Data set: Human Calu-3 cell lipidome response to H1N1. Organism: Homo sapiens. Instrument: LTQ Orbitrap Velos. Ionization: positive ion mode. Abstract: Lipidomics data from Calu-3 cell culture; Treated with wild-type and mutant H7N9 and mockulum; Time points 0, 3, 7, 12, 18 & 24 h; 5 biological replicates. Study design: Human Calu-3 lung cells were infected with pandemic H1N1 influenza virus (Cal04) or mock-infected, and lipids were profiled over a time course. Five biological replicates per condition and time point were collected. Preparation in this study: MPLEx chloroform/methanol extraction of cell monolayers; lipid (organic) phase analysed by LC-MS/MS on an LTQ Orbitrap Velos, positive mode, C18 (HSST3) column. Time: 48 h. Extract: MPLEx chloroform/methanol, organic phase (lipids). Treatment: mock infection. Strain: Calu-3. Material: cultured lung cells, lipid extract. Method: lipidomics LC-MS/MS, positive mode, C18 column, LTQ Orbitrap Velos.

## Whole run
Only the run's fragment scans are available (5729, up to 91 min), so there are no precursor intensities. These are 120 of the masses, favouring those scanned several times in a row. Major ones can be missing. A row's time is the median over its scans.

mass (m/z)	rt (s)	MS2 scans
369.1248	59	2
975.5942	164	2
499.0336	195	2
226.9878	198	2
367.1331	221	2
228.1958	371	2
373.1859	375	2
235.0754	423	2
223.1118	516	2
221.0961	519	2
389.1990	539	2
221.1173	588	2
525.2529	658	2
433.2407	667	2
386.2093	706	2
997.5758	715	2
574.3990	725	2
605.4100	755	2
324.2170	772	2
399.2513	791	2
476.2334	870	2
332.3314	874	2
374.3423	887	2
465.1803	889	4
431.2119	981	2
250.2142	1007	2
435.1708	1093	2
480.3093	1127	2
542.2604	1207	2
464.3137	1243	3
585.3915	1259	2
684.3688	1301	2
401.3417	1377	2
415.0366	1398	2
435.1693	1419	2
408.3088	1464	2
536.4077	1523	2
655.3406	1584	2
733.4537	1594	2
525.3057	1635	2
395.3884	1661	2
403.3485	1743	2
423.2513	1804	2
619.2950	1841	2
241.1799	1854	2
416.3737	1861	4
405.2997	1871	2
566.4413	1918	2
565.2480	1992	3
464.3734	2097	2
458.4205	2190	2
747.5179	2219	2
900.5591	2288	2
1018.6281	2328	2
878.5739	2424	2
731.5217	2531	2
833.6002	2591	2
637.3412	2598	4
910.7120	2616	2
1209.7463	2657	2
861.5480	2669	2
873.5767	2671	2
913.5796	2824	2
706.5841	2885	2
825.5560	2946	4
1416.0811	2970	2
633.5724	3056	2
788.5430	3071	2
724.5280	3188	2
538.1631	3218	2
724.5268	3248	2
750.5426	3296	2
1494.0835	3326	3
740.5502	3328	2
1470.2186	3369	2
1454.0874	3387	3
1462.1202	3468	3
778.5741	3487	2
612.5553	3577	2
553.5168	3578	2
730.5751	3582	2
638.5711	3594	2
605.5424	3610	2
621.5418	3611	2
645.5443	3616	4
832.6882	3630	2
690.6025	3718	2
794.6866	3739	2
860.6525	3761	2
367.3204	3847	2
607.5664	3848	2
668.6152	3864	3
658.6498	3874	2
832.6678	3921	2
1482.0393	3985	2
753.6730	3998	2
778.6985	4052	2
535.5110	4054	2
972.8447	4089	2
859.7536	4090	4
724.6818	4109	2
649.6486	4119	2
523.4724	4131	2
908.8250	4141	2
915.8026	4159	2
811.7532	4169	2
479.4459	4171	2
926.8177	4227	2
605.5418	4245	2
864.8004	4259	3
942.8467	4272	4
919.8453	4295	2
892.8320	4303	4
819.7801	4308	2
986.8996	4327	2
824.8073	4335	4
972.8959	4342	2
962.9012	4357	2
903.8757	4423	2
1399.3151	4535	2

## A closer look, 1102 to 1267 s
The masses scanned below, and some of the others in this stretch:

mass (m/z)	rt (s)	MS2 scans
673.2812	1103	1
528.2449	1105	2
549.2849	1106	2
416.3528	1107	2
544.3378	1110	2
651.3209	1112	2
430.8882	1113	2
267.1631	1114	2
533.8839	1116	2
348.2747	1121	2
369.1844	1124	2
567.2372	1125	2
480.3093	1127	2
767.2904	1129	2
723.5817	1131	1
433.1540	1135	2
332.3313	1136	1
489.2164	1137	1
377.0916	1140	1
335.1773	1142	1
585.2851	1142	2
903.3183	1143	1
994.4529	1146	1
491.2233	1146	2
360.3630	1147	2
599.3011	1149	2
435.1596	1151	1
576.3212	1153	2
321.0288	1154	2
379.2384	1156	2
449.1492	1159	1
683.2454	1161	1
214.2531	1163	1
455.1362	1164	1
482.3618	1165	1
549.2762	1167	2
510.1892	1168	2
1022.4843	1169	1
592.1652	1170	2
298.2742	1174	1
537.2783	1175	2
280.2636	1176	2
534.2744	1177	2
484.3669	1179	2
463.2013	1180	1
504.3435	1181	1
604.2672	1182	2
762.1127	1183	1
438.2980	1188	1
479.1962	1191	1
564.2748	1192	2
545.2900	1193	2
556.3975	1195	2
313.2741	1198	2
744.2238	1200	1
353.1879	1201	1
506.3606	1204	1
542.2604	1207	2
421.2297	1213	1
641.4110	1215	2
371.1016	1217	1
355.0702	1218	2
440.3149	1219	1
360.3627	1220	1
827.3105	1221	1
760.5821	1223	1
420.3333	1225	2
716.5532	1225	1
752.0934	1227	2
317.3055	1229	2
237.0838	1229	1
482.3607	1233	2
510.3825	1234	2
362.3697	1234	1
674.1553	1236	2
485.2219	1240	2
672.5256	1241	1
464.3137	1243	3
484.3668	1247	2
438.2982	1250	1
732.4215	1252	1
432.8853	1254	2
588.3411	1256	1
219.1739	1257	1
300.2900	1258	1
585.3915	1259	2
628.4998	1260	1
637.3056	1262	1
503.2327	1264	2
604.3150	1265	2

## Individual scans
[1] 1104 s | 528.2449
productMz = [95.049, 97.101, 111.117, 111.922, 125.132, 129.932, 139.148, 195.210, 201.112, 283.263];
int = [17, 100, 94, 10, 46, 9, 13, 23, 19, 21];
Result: By mass alone: 139.148 C10H19+, 125.132 C9H17+, 111.117 C8H15+, 97.101 C7H13+, 95.049 C6H7O+. Tentative formulas, best first: C25H38NO11+, score 0.70; C26H42NO6S2+, score 0.09.

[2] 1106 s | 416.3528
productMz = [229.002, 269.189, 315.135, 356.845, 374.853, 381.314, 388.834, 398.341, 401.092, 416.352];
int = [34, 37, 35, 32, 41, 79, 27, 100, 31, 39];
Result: Neutral losses: H2O to 398.341, H2O + NH3 to 381.314. Ion formula C27H46NO2+; adduct and structure open.

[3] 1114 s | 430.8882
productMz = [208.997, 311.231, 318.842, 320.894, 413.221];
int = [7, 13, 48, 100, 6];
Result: Reads as inorganic or metal-containing ion. This scan alone may not settle the call. Estimated probability 0.78.

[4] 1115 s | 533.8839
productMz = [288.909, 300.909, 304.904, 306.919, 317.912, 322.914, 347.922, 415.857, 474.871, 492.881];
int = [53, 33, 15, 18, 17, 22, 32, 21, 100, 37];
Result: Reads as inorganic or metal-containing ion. Estimated probability 0.80.

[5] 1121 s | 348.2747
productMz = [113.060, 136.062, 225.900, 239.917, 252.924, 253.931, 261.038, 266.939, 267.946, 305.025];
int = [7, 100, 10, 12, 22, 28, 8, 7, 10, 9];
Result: By mass alone: 136.062 C5H6N5+, 113.060 C6H9O2+. Often a marker: 136.062 (protonated adenine); isomers are possible.

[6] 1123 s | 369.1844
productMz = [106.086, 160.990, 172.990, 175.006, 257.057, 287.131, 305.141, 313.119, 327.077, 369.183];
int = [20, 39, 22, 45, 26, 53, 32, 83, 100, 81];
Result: By mass alone: 106.086 C4H12NO2+.

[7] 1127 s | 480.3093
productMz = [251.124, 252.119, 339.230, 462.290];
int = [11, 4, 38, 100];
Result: Ion formula C23H47NO7P+; adduct and structure open. This scan alone may not settle the call. Some main peaks are unassigned, so the spectrum may be mixed.

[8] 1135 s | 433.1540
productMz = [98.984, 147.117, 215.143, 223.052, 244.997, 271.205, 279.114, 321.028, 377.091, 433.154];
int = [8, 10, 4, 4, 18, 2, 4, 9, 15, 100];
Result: Neutral losses: C4H8 to 377.091. By mass alone: 147.117 C11H15+. Tentative formulas, best first: C24H27NaO4P+, score 0.14.

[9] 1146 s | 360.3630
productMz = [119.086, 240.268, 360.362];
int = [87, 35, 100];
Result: Ion formula C25H46N+; adduct and structure open. Estimated probability 1.00. Likely class: Benzene and substituted derivatives.

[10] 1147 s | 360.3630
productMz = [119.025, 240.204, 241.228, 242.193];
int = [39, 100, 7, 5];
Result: Best ion formula, uncertain: C25H46N+.

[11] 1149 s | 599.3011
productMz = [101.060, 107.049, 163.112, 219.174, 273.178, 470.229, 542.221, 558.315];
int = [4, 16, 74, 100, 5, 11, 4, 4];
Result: By mass alone: 163.112 C11H15O+, 107.049 C7H7O+.

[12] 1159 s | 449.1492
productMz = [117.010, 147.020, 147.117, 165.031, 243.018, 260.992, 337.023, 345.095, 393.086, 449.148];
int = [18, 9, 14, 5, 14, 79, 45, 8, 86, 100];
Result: Neutral losses: C4H8 to 393.086. By mass alone: 147.117 C11H15+.

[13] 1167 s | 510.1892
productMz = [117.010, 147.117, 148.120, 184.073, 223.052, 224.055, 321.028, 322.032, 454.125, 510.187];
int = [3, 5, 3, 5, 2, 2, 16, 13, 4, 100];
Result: Neutral losses: C4H8 to 454.125. By mass alone: 147.117 C11H15+.

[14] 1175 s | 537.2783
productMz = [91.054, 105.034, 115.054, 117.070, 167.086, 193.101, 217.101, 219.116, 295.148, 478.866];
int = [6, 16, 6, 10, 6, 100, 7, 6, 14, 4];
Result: By mass alone: 117.070 C9H9+, 115.054 C9H7+, 91.054 C7H7+.

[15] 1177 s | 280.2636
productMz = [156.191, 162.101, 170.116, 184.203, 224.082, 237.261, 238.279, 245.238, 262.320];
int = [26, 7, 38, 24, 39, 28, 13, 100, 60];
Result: Best ion formula, uncertain: C18H34NO+.

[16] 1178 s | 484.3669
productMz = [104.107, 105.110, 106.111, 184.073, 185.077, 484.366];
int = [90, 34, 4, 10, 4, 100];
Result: Likely the lipid LPC O-16:0 (C24H52NO6P, [M+H]+). The selected precursor is its M+2 isotope peak. Estimated probability 0.81.

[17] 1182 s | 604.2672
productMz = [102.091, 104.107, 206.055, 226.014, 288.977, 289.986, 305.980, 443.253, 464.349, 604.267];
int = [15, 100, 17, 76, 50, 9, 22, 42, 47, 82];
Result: By mass alone: 104.107 C5H14NO+, 102.091 C5H12NO+. Often a marker: 104.107 (choline); isomers are possible.

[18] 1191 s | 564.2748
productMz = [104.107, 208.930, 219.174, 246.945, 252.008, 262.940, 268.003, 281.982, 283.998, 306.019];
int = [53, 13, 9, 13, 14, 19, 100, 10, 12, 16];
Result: By mass alone: 104.107 C5H14NO+. Often a marker: 104.107 (choline); isomers are possible.

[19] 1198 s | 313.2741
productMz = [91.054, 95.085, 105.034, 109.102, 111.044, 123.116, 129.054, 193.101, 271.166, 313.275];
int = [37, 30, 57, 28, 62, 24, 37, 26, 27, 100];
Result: A weak lead: MG 16:0, C19H38O4, [M+H-H2O]+. This scan alone may not settle the call. Estimated probability 0.68.

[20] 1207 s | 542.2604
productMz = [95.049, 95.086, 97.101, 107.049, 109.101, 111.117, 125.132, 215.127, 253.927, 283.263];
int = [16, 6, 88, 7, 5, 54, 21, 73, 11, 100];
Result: By mass alone: 125.132 C9H17+, 111.117 C8H15+, 107.049 C7H7O+, 97.101 C7H13+, 95.049 C6H7O+. Tentative formulas, best first: C26H40NO11+, score 0.73. The first would be C26H36O11 as [M+NH4]+.

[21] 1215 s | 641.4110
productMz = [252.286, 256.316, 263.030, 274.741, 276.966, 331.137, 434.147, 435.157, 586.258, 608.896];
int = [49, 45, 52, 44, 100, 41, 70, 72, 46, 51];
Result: Best ion formula, uncertain: C31H61O13+. This ion alone may not settle the call.

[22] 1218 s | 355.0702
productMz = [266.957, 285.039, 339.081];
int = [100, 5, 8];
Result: Reads as siloxane background ion. This scan alone may not settle the call. Estimated probability 0.93.

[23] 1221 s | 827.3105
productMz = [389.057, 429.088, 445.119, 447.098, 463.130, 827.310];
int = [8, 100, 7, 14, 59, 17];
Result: Reads as siloxane background ion. Estimated probability 0.95.

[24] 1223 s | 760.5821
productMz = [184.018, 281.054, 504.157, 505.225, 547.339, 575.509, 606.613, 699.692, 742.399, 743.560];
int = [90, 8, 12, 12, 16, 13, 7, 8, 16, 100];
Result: A weak lead: PC 34:1, C42H82NO8P, [M+H]+. This scan alone may not settle the call. Estimated probability 0.54.

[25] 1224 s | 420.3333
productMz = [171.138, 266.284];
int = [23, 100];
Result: Best ion formula, uncertain: C22H46NO6+. Estimated probability 0.65.

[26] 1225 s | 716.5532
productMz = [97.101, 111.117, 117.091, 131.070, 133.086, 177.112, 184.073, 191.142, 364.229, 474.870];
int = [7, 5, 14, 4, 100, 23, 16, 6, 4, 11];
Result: Tentatively CCCCCCCCCCCCCCOCCOCCOCCOCCOCCOCCOCCOCCOCCOCCOCCO or a related isomer (C36H74O12, [M+NH4]+). Estimated probability 0.50.

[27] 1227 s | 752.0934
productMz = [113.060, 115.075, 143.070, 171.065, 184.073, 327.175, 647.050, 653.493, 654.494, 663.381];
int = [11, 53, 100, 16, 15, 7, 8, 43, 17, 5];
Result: By mass alone: 143.070 C7H11O3+, 115.075 C6H11O2+, 113.060 C6H9O2+.

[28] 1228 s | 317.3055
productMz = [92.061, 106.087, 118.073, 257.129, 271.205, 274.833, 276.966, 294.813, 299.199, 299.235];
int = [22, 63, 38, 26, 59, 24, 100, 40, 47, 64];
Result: Best ion formula, uncertain: C19H41O3+. The call may need more than this one scan.

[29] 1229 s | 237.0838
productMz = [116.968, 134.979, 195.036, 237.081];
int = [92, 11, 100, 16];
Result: Reads as inorganic or metal-containing ion. Estimated probability 0.93.

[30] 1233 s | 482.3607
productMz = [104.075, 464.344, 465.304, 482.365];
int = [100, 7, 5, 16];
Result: Ion formula C24H53NO6P+; adduct and structure open. Estimated probability 0.97. Likely class: Glycerophospholipids. This scan alone may not settle the call.

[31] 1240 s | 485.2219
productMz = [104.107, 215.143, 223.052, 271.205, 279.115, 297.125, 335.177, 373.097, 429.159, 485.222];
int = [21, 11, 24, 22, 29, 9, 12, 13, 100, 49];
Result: Neutral losses: C4H8 to 429.159. By mass alone: 104.107 C5H14NO+. Often a marker: 104.107 (choline); isomers are possible.

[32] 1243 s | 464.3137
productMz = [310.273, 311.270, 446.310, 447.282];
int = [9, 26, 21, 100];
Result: Ion formula C23H47NO6P+; adduct and structure open. This scan alone may not settle the call.

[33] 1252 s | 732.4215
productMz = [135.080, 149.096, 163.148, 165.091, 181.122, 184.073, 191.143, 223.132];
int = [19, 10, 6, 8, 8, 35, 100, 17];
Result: By mass alone: 163.148 C12H19+, 149.096 C10H13O+, 135.080 C9H11O+.

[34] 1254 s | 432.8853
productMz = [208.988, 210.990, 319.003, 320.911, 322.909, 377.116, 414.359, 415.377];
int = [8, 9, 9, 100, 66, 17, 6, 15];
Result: Reads as inorganic or metal-containing ion. This scan alone may not settle the call. Estimated probability 0.78.

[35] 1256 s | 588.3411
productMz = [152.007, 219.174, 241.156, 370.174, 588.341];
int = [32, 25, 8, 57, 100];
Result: Likely CC(C)(C)c1cc(Cn2c(=O)[nH]c(=O)n(Cc3cc(C(C)(C)C)c(O)c(C(C)(C)C)c3)c2=O)cc(C(C)(C)C)c1O (C33H47N3O5, [M+Na]+). Estimated probability 0.75. Likely class: Benzene and substituted derivatives.
Ranked candidates for C33H47N3O5 [M+Na]+:
CC(C)(C)c1cc(Cn2c(=O)[nH]c(=O)n(Cc3cc(C(C)(C)C)c(O)c(C(C)(C)C)c3)c2=O)cc(C(C)(C)C)c1O: 0.75
not listed: 0.25

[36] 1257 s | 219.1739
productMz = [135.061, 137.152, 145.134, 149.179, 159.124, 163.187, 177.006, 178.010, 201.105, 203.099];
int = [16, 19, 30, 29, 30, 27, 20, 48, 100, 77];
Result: No confident match or formula.

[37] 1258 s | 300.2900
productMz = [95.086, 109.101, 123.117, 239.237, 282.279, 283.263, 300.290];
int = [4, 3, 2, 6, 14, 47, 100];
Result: Neutral losses: NH3 to 283.263, H2O to 282.279. Tentatively Palmitoylethanolamide, CCCCCCCCCCCCCCCC(=O)NCCO or a related isomer (C18H37NO2, [M+H]+). Estimated probability 0.67. Likely class: Organonitrogen compounds.

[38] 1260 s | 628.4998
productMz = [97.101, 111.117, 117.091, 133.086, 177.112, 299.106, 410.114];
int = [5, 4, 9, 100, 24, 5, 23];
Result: Ion C32H70NO10+, likely [M+NH4]+ of C32H66O10; structure open. Estimated probability 0.95.

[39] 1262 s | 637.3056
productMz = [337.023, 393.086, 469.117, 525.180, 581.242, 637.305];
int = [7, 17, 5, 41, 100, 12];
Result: Neutral losses: C4H8 to 581.242. Tentative formulas, best first: C27H50NaO15+, score 0.44.

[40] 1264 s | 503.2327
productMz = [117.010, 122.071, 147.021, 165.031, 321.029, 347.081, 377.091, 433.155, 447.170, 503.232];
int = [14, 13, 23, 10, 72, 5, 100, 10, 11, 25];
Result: Neutral losses: C4H8 to 447.170. By mass alone: 122.071 C6H8N3+.

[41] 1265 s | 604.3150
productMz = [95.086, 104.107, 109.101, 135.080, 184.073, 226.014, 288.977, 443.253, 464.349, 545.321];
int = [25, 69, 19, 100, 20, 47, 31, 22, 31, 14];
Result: By mass alone: 135.080 C9H11O+, 109.101 C8H13+, 104.107 C5H14NO+, 95.086 C7H11+. Often a marker: 104.107 (choline); isomers are possible.

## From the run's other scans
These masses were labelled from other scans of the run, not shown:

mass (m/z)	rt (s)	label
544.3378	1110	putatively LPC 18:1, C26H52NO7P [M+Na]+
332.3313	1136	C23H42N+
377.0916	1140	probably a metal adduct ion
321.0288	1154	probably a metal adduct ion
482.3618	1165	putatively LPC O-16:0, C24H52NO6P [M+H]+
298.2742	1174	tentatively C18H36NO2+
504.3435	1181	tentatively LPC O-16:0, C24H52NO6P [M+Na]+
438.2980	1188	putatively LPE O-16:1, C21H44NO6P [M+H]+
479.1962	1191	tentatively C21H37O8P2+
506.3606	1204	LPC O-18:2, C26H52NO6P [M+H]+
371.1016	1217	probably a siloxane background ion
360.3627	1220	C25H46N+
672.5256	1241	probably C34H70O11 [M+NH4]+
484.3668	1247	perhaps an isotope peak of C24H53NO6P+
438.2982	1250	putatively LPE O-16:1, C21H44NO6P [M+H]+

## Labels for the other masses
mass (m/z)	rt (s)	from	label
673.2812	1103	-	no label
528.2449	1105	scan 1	no label
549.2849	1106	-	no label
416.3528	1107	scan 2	probably C27H46NO2+
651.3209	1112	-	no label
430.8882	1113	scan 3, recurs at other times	probably an inorganic or metal-containing ion (perhaps background, or a peak's tail)
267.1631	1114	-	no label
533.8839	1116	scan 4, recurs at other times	probably an inorganic or metal-containing ion (perhaps background, or a peak's tail)
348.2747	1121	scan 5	no label
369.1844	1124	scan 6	no label
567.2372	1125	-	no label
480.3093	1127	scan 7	probably C23H47NO7P+ (the spectrum may be mixed)
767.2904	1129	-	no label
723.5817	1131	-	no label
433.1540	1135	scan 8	no label
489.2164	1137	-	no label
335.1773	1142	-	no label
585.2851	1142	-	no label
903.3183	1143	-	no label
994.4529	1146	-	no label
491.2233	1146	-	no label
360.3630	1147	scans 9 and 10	C25H46N+
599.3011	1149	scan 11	no label
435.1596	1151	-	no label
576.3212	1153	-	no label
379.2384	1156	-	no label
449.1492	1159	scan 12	no label
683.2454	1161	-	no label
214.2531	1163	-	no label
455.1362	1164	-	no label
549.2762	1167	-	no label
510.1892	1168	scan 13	no label
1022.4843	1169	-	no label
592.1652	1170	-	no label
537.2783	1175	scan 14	no label
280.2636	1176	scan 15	tentatively C18H34NO+
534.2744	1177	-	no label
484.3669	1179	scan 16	perhaps an isotope peak of C24H53NO6P+
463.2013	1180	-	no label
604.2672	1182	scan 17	no label
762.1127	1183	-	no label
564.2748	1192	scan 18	no label
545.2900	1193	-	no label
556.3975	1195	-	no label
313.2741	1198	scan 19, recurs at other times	tentatively MG 16:0, C19H38O4 [M+H-H2O]+ (perhaps background, or a peak's tail)
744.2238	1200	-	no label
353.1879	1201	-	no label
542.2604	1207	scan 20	no label
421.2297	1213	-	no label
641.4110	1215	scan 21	tentatively C31H61O13+
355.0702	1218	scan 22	probably a siloxane background ion
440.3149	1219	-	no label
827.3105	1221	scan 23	probably a siloxane background ion
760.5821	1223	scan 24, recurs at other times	tentatively PC 34:1, C42H82NO8P [M+H]+ (perhaps background, or a peak's tail)
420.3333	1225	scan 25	tentatively C22H46NO6+
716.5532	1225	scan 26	tentatively CCCCCCCCCCCCCCOCCOCCOCCOCCOCCOCCOCCOCCOCCOCCOCCO or an isomer, C36H74O12 [M+NH4]+, usually a lab contaminant
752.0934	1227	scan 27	no label
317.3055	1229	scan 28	tentatively C19H41O3+
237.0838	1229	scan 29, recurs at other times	probably an inorganic or metal-containing ion (perhaps background, or a peak's tail)
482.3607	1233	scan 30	probably C24H53NO6P+
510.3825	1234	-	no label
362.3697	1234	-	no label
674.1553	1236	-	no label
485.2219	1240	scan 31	no label
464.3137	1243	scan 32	probably C23H47NO6P+
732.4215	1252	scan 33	no label
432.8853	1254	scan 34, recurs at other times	probably an inorganic or metal-containing ion (perhaps background, or a peak's tail)
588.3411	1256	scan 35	likely CC(C)(C)c1cc(Cn2c(=O)[nH]c(=O)n(Cc3cc(C(C)(C)C)c(O)c(C(C)(C)C)c3)c2=O)cc(C(C)(C)C)c1O, C33H47N3O5 [M+Na]+, usually a lab contaminant
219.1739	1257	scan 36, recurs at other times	no label (perhaps background, or a peak's tail)
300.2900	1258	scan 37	tentatively Palmitoylethanolamide or an isomer, C18H37NO2 [M+H]+
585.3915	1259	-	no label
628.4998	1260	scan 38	probably C32H66O10 [M+NH4]+
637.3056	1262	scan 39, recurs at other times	no label (perhaps background, or a peak's tail)
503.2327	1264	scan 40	no label
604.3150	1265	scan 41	no label